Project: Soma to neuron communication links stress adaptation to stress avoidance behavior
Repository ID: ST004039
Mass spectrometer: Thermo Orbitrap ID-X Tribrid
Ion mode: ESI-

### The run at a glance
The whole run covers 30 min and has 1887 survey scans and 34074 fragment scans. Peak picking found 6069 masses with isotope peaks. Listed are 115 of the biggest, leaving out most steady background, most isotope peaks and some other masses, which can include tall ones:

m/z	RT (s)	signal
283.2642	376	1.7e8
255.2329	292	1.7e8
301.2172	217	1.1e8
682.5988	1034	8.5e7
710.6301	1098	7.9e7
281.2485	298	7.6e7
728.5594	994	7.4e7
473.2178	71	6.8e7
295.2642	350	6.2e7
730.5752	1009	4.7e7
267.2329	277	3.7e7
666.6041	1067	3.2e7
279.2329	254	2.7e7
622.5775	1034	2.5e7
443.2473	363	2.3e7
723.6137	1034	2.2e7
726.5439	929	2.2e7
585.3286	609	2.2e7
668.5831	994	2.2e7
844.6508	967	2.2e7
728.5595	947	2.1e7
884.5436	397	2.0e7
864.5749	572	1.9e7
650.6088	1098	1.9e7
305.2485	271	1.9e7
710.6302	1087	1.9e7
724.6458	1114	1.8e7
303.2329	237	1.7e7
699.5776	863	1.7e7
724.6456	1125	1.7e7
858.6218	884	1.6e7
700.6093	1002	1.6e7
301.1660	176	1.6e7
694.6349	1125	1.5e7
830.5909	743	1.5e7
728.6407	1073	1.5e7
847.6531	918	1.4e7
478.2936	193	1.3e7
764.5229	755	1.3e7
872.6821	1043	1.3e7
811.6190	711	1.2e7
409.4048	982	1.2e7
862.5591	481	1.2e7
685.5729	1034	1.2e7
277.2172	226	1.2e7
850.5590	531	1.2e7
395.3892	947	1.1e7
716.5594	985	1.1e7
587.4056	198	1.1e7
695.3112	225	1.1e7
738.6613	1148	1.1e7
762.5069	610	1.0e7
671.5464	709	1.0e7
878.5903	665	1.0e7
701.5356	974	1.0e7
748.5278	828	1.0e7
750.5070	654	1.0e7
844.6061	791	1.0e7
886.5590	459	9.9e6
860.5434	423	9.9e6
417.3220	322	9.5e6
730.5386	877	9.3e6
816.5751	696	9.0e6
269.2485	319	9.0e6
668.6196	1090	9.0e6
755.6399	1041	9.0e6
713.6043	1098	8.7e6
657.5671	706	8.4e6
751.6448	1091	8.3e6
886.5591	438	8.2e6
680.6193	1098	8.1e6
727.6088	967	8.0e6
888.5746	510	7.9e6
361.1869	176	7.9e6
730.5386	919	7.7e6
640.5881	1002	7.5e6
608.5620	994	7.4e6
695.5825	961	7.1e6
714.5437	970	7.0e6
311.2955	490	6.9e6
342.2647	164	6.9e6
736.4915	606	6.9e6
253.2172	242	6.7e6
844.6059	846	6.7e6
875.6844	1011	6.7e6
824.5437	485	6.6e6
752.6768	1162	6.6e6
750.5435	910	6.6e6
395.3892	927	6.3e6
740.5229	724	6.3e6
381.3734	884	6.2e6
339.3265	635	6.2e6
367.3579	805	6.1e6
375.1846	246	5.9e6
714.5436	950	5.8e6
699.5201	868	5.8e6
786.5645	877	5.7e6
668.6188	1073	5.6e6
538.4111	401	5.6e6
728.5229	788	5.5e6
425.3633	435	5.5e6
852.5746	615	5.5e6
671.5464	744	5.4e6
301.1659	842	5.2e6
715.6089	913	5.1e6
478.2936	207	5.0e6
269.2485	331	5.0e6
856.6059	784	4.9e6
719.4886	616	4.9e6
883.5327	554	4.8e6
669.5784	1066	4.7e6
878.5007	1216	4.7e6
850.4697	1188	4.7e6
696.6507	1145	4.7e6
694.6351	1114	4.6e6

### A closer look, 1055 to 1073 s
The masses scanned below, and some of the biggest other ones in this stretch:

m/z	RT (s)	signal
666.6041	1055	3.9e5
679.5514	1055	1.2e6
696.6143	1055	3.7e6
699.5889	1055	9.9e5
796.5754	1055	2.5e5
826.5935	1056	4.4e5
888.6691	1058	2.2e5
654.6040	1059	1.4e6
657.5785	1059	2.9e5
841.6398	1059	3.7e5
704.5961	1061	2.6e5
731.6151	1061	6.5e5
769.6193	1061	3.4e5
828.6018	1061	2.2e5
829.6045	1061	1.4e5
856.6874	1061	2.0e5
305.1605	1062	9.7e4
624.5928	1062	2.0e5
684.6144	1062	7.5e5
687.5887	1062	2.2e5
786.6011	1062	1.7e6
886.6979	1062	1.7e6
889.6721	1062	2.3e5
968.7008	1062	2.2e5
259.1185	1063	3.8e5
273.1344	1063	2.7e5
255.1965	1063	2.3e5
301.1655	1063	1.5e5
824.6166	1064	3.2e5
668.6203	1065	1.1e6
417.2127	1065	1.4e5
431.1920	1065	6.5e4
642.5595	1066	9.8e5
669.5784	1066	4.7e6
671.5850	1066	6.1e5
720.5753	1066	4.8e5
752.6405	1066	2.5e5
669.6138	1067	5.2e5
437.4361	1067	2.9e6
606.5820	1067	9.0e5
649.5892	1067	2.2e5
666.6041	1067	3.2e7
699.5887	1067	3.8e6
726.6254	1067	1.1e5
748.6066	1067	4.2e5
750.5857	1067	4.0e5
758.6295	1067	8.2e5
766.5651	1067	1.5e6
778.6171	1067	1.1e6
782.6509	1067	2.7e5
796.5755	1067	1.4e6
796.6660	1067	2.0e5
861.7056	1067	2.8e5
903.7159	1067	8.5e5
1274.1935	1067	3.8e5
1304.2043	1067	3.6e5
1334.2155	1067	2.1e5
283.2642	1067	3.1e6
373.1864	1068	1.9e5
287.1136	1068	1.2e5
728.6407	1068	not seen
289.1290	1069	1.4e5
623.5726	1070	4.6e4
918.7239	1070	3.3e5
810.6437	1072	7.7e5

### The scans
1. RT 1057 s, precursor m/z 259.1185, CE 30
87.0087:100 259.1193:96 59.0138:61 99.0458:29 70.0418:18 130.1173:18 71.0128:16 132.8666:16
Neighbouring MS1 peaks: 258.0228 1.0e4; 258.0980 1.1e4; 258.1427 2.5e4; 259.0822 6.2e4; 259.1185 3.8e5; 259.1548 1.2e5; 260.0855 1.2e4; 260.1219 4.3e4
Likely formula C11H18O4 ([M+HCOO]-, ion C12H19O6-). Confidence 0.78.
Fragment ions:
59.0138 C2H3O2-
87.0087 C3H3O3-
99.0458 C5H7O2-
259.1193 precursor

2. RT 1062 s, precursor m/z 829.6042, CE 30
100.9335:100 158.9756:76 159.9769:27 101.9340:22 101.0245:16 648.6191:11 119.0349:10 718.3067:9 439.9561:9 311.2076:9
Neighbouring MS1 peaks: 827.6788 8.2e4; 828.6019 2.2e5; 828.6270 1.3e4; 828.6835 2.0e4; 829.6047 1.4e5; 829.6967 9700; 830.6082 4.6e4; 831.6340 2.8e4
Unassigned.

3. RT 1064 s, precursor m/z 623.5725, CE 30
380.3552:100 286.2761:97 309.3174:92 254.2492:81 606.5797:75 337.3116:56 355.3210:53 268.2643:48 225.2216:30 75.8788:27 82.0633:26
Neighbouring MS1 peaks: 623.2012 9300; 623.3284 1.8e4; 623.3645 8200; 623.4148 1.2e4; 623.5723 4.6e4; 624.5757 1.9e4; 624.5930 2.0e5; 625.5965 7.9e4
Tentative composition C38H75N2O4-. Confidence 0.65. The spectrum may be mixed.
Fragment ions:
225.2216 C15H29O-
254.2492 C16H32NO-
268.2643 C17H34NO-
286.2761 C17H36NO2-
337.3116 C22H41O2-
355.3210 C22H43O3-

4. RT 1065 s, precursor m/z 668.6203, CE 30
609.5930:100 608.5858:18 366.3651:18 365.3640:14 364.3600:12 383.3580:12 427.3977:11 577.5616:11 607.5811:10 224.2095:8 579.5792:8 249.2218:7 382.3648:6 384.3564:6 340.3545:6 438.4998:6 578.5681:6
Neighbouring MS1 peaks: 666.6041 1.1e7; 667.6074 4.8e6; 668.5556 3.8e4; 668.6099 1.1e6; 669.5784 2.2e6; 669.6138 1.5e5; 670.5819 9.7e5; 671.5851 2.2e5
Tentative composition C41H82NO5-. A better scan would help confirm this. Some main peaks are unassigned, so the spectrum may be mixed.

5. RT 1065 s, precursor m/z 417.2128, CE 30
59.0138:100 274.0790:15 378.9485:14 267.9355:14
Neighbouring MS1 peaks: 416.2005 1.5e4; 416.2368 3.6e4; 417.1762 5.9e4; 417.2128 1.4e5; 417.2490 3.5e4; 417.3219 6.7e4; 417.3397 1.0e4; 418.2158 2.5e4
Composition C20H33O9-; not identified further. A better scan would help confirm this. Confidence 0.94. The spectrum may be mixed.
Fragment ions:
59.0138 C2H3O2-

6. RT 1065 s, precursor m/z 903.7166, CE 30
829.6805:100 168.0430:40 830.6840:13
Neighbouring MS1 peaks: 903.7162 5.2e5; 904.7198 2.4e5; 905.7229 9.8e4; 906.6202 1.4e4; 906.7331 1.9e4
A weak lead: SM 43:1;O3, C48H97N2O7P, [M+CH3COO]-. Confidence 0.68.
Fragment ions:
168.0430 C4H11NO4P-
829.6805 C47H94N2O7P- (loss of C3H6O2)

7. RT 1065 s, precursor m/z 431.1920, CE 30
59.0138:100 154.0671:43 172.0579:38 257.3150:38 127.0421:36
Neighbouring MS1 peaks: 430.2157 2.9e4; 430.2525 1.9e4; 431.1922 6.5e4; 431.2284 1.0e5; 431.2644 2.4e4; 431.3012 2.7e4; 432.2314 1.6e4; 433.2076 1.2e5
Composition C20H31O10-; not identified further. A better scan would help confirm this. Some main peaks are unassigned, so the spectrum may be mixed. The spectrum may be mixed.

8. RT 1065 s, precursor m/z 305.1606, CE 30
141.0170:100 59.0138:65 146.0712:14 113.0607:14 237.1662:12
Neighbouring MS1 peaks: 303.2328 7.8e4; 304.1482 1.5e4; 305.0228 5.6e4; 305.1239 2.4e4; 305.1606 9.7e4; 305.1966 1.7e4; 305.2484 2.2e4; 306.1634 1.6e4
Tentative composition C14H25O7-. A better scan would help confirm this. Some main peaks are unassigned, so the spectrum may be mixed. The spectrum may be mixed.

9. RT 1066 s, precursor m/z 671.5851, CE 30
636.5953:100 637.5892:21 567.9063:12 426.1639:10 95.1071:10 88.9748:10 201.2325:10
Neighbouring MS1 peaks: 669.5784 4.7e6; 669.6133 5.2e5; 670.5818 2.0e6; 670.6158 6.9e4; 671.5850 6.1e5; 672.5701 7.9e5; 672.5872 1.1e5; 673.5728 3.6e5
Likely inorganic or metal-containing ion. Confidence 0.65.

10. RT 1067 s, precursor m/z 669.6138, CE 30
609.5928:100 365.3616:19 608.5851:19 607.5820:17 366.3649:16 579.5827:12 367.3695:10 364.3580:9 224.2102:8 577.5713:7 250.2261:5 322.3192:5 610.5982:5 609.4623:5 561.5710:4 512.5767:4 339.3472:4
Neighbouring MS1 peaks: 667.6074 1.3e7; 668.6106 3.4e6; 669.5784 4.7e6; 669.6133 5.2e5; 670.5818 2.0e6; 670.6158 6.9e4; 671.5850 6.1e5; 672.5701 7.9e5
Candidate ion formulas, none certain: C40H81N2O5- 0.40. Precursor loses C2H4O2 to 609.5928. The spectrum may be mixed.

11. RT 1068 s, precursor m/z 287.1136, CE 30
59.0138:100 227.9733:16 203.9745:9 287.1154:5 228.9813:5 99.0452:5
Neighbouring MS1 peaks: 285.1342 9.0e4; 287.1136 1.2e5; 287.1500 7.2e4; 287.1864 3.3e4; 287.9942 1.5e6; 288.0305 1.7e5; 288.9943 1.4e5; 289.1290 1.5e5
Tentative composition C13H19O7-. Confidence 0.56.
Fragment ions:
59.0138 C2H3O2-
99.0452 C5H7O2-
287.1154 precursor

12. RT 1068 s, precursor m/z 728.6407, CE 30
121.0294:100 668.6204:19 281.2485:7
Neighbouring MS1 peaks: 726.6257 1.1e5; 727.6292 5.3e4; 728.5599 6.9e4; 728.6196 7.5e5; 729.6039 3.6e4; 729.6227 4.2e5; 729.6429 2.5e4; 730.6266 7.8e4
Likely formula C41H83NO5 ([M+CH3COO]-, ion C43H86NO7-). Confidence 0.76.
Fragment ions:
121.0294 C7H5O2-
281.2485 C18H33O2-
668.6204 C41H82NO5- (loss of C2H4O2)

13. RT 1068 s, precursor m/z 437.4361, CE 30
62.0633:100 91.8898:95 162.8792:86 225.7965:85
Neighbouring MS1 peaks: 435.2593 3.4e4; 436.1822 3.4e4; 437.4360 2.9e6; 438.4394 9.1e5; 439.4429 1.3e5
Tentative composition C29H57O2-. Some main peaks are unassigned, so the spectrum may be mixed.

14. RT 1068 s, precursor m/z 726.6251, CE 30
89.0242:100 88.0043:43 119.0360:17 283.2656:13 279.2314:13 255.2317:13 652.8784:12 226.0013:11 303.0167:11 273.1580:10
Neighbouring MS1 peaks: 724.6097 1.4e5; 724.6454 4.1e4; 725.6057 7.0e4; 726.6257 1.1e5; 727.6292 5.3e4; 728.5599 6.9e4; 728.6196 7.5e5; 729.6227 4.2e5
No annotation.

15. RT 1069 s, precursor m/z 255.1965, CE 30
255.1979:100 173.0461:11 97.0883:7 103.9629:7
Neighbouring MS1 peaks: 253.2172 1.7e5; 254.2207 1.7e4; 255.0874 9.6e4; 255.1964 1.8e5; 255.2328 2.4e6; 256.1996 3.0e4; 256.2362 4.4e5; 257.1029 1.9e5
Tentative composition C15H27O3-. A better scan would help confirm this. The spectrum may be mixed.

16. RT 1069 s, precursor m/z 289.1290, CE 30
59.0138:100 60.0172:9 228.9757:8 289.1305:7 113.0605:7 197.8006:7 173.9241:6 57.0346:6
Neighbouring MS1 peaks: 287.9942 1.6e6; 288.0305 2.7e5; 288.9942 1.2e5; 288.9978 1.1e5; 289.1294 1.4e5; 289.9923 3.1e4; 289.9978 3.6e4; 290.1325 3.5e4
Tentative composition C13H21O7-. Confidence 0.80. The spectrum may be mixed.
Fragment ions:
57.0346 C3H5O-
59.0138 C2H3O2-
113.0605 C6H9O2-
289.1305 precursor

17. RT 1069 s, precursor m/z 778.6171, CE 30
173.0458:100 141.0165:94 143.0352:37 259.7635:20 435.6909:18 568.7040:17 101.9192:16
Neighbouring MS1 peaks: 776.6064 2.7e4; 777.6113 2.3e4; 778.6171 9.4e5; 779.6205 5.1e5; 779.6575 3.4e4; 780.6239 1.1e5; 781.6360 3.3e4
No confident match or formula.

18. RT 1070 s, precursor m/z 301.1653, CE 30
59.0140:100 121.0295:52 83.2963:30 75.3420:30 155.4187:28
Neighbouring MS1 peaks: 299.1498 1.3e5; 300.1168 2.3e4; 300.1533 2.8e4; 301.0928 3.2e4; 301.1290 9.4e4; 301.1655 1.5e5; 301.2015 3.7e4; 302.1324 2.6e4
Tentative composition C15H25O6-. Confidence 0.62. The spectrum may be mixed.
Fragment ions:
59.0140 C2H3O2-
121.0295 C7H5O2-

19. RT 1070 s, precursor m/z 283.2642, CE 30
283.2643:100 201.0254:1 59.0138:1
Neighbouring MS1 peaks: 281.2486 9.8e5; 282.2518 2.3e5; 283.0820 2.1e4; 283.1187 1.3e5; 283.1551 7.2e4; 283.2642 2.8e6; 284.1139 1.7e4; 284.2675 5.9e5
Composition C18H35O2-; not identified further. Possibly formed in the source.

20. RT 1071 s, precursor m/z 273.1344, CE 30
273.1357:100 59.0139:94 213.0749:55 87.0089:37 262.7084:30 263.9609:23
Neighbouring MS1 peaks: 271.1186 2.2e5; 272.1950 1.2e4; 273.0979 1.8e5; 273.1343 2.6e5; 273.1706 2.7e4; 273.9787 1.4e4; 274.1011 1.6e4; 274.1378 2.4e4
Composition C13H21O6-; not identified further. A better scan would help confirm this. Confidence 0.97.
Fragment ions:
59.0139 C2H3O2-
87.0089 C3H3O3-
273.1357 precursor

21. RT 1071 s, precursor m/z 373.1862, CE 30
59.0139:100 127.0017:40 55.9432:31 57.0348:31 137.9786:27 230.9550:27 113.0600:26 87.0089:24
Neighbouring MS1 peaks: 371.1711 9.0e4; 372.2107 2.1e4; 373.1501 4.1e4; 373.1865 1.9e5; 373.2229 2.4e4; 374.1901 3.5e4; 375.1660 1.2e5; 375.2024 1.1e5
Tentative composition C18H29O8-. Confidence 0.71.
Fragment ions:
57.0348 C3H5O-
59.0139 C2H3O2-
87.0089 C3H3O3-
113.0600 C6H9O2-

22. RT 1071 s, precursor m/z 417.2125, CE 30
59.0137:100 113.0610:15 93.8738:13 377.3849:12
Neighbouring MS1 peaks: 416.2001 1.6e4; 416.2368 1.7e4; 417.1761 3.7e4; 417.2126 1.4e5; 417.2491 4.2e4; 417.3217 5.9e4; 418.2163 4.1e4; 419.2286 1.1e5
Composition C20H33O9-; not identified further. A better scan would help confirm this. Confidence 0.96.
Fragment ions:
59.0137 C2H3O2-
113.0610 C6H9O2-

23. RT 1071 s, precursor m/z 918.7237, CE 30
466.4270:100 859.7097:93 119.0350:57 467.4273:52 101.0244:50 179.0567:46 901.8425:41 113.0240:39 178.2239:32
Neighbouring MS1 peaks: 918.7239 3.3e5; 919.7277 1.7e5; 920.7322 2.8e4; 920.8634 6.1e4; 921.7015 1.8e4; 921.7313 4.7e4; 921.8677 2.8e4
Probably HexCer 44:0;O4, C50H99NO10, as [M+HCOO]-. Confidence 0.75.
Fragment ions:
101.0244 C4H5O3-
113.0240 C5H5O3-
119.0350 C4H7O4-
179.0567 C6H11O6-
466.4270 C29H56NO3-

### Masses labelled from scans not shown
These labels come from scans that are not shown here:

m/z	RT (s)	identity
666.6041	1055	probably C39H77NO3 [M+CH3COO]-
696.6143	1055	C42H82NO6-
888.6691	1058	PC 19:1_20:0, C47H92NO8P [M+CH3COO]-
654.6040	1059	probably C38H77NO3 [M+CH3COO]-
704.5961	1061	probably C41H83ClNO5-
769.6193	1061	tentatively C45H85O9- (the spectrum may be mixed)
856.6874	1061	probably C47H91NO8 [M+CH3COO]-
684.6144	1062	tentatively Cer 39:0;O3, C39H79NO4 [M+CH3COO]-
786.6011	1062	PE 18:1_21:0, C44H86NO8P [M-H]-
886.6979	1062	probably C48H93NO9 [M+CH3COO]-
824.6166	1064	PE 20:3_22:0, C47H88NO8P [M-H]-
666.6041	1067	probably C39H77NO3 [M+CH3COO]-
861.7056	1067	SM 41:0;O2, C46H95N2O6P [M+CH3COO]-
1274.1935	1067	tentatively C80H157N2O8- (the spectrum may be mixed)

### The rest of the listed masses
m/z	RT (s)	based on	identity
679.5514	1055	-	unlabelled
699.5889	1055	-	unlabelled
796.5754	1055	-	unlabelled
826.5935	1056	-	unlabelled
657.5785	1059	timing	probably [M+NO3]- of the molecule that gives 654.6040 (C38H77NO3)
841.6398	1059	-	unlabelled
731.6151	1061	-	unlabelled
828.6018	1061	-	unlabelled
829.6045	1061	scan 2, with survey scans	probably an isotope peak of 828.6018
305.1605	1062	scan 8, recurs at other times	tentatively C14H25O7- (the spectrum may be mixed) (perhaps background, or a peak's tail)
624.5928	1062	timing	probably [M-H]- of the molecule that gives 684.6144 (tentatively Cer 39:0;O3)
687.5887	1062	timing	probably [M+NO3]- of the molecule that gives 684.6144 (tentatively Cer 39:0;O3)
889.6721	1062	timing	probably [M+NO3]- of the molecule that gives 886.6979 (C48H93NO9)
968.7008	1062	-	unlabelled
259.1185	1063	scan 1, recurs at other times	probably C11H18O4 [M+HCOO]- (perhaps background, or a peak's tail)
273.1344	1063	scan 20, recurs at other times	probably C13H21O6- (perhaps background, or a peak's tail)
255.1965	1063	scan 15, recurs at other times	tentatively C15H27O3- (the spectrum may be mixed) (perhaps background, or a peak's tail)
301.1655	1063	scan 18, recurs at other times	tentatively C15H25O6- (the spectrum may be mixed) (perhaps background, or a peak's tail)
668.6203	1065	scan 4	tentatively C41H82NO5- (the spectrum may be mixed)
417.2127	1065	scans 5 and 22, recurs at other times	probably C20H33O9- (the spectrum may be mixed) (perhaps background, or a peak's tail)
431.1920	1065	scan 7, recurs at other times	probably C20H31O10- (the spectrum may be mixed) (perhaps background, or a peak's tail)
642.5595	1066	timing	probably [M+Cl]- of the molecule that gives 666.6041 (C39H77NO3)
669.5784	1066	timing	probably [M+NO3]- of the molecule that gives 666.6041 (C39H77NO3)
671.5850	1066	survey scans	probably an isotope peak of 669.5784
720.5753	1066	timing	probably [M+CF3COO]- of the molecule that gives 666.6041 (C39H77NO3)
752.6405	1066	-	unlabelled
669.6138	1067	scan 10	unlabelled
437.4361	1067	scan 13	tentatively C29H57O2- (the spectrum may be mixed)
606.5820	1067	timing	probably [M-H]- of the molecule that gives 666.6041 (C39H77NO3)
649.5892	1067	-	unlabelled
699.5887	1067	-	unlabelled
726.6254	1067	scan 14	unlabelled
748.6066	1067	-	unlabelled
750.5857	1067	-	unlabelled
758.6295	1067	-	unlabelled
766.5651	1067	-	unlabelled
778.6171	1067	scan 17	unlabelled
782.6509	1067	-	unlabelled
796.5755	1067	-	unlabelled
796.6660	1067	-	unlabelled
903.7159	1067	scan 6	tentatively SM 43:1;O3, C48H97N2O7P [M+CH3COO]-
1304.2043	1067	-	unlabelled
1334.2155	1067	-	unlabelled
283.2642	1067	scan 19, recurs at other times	probably C18H35O2- (perhaps background, or a peak's tail)
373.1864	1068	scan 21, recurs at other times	tentatively C18H29O8- (perhaps background, or a peak's tail)
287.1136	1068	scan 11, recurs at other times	tentatively C13H19O7- (perhaps background, or a peak's tail)
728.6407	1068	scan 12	probably C41H83NO5 [M+CH3COO]- (not in the survey scan, so doubtful)
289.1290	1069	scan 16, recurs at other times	tentatively C13H21O7- (the spectrum may be mixed) (perhaps background, or a peak's tail)
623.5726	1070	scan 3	tentatively C38H75N2O4- (the spectrum may be mixed)
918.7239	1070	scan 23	likely HexCer 44:0;O4, C50H99NO10 [M+HCOO]-
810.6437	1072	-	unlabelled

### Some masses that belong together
- At 1059 s, 2 masses probably come from one molecule, C38H77NO3: 654.6040 [M+CH3COO]- and 657.5785 [M+NO3]-.
- At 1062 s, 3 masses probably come from one molecule, tentatively Cer 39:0;O3 (C39H79NO4): 684.6144 [M+CH3COO]-, 624.5928 [M-H]- and 687.5887 [M+NO3]-.
- At 1062 s, 2 masses probably come from one molecule, C48H93NO9: 886.6979 [M+CH3COO]- and 889.6721 [M+NO3]-.
- At 1067 s, 5 masses probably come from one molecule, C39H77NO3: 666.6041 [M+CH3COO]-, 606.5820 [M-H]-, 642.5595 [M+Cl]-, 669.5784 [M+NO3]- and 720.5753 [M+CF3COO]-.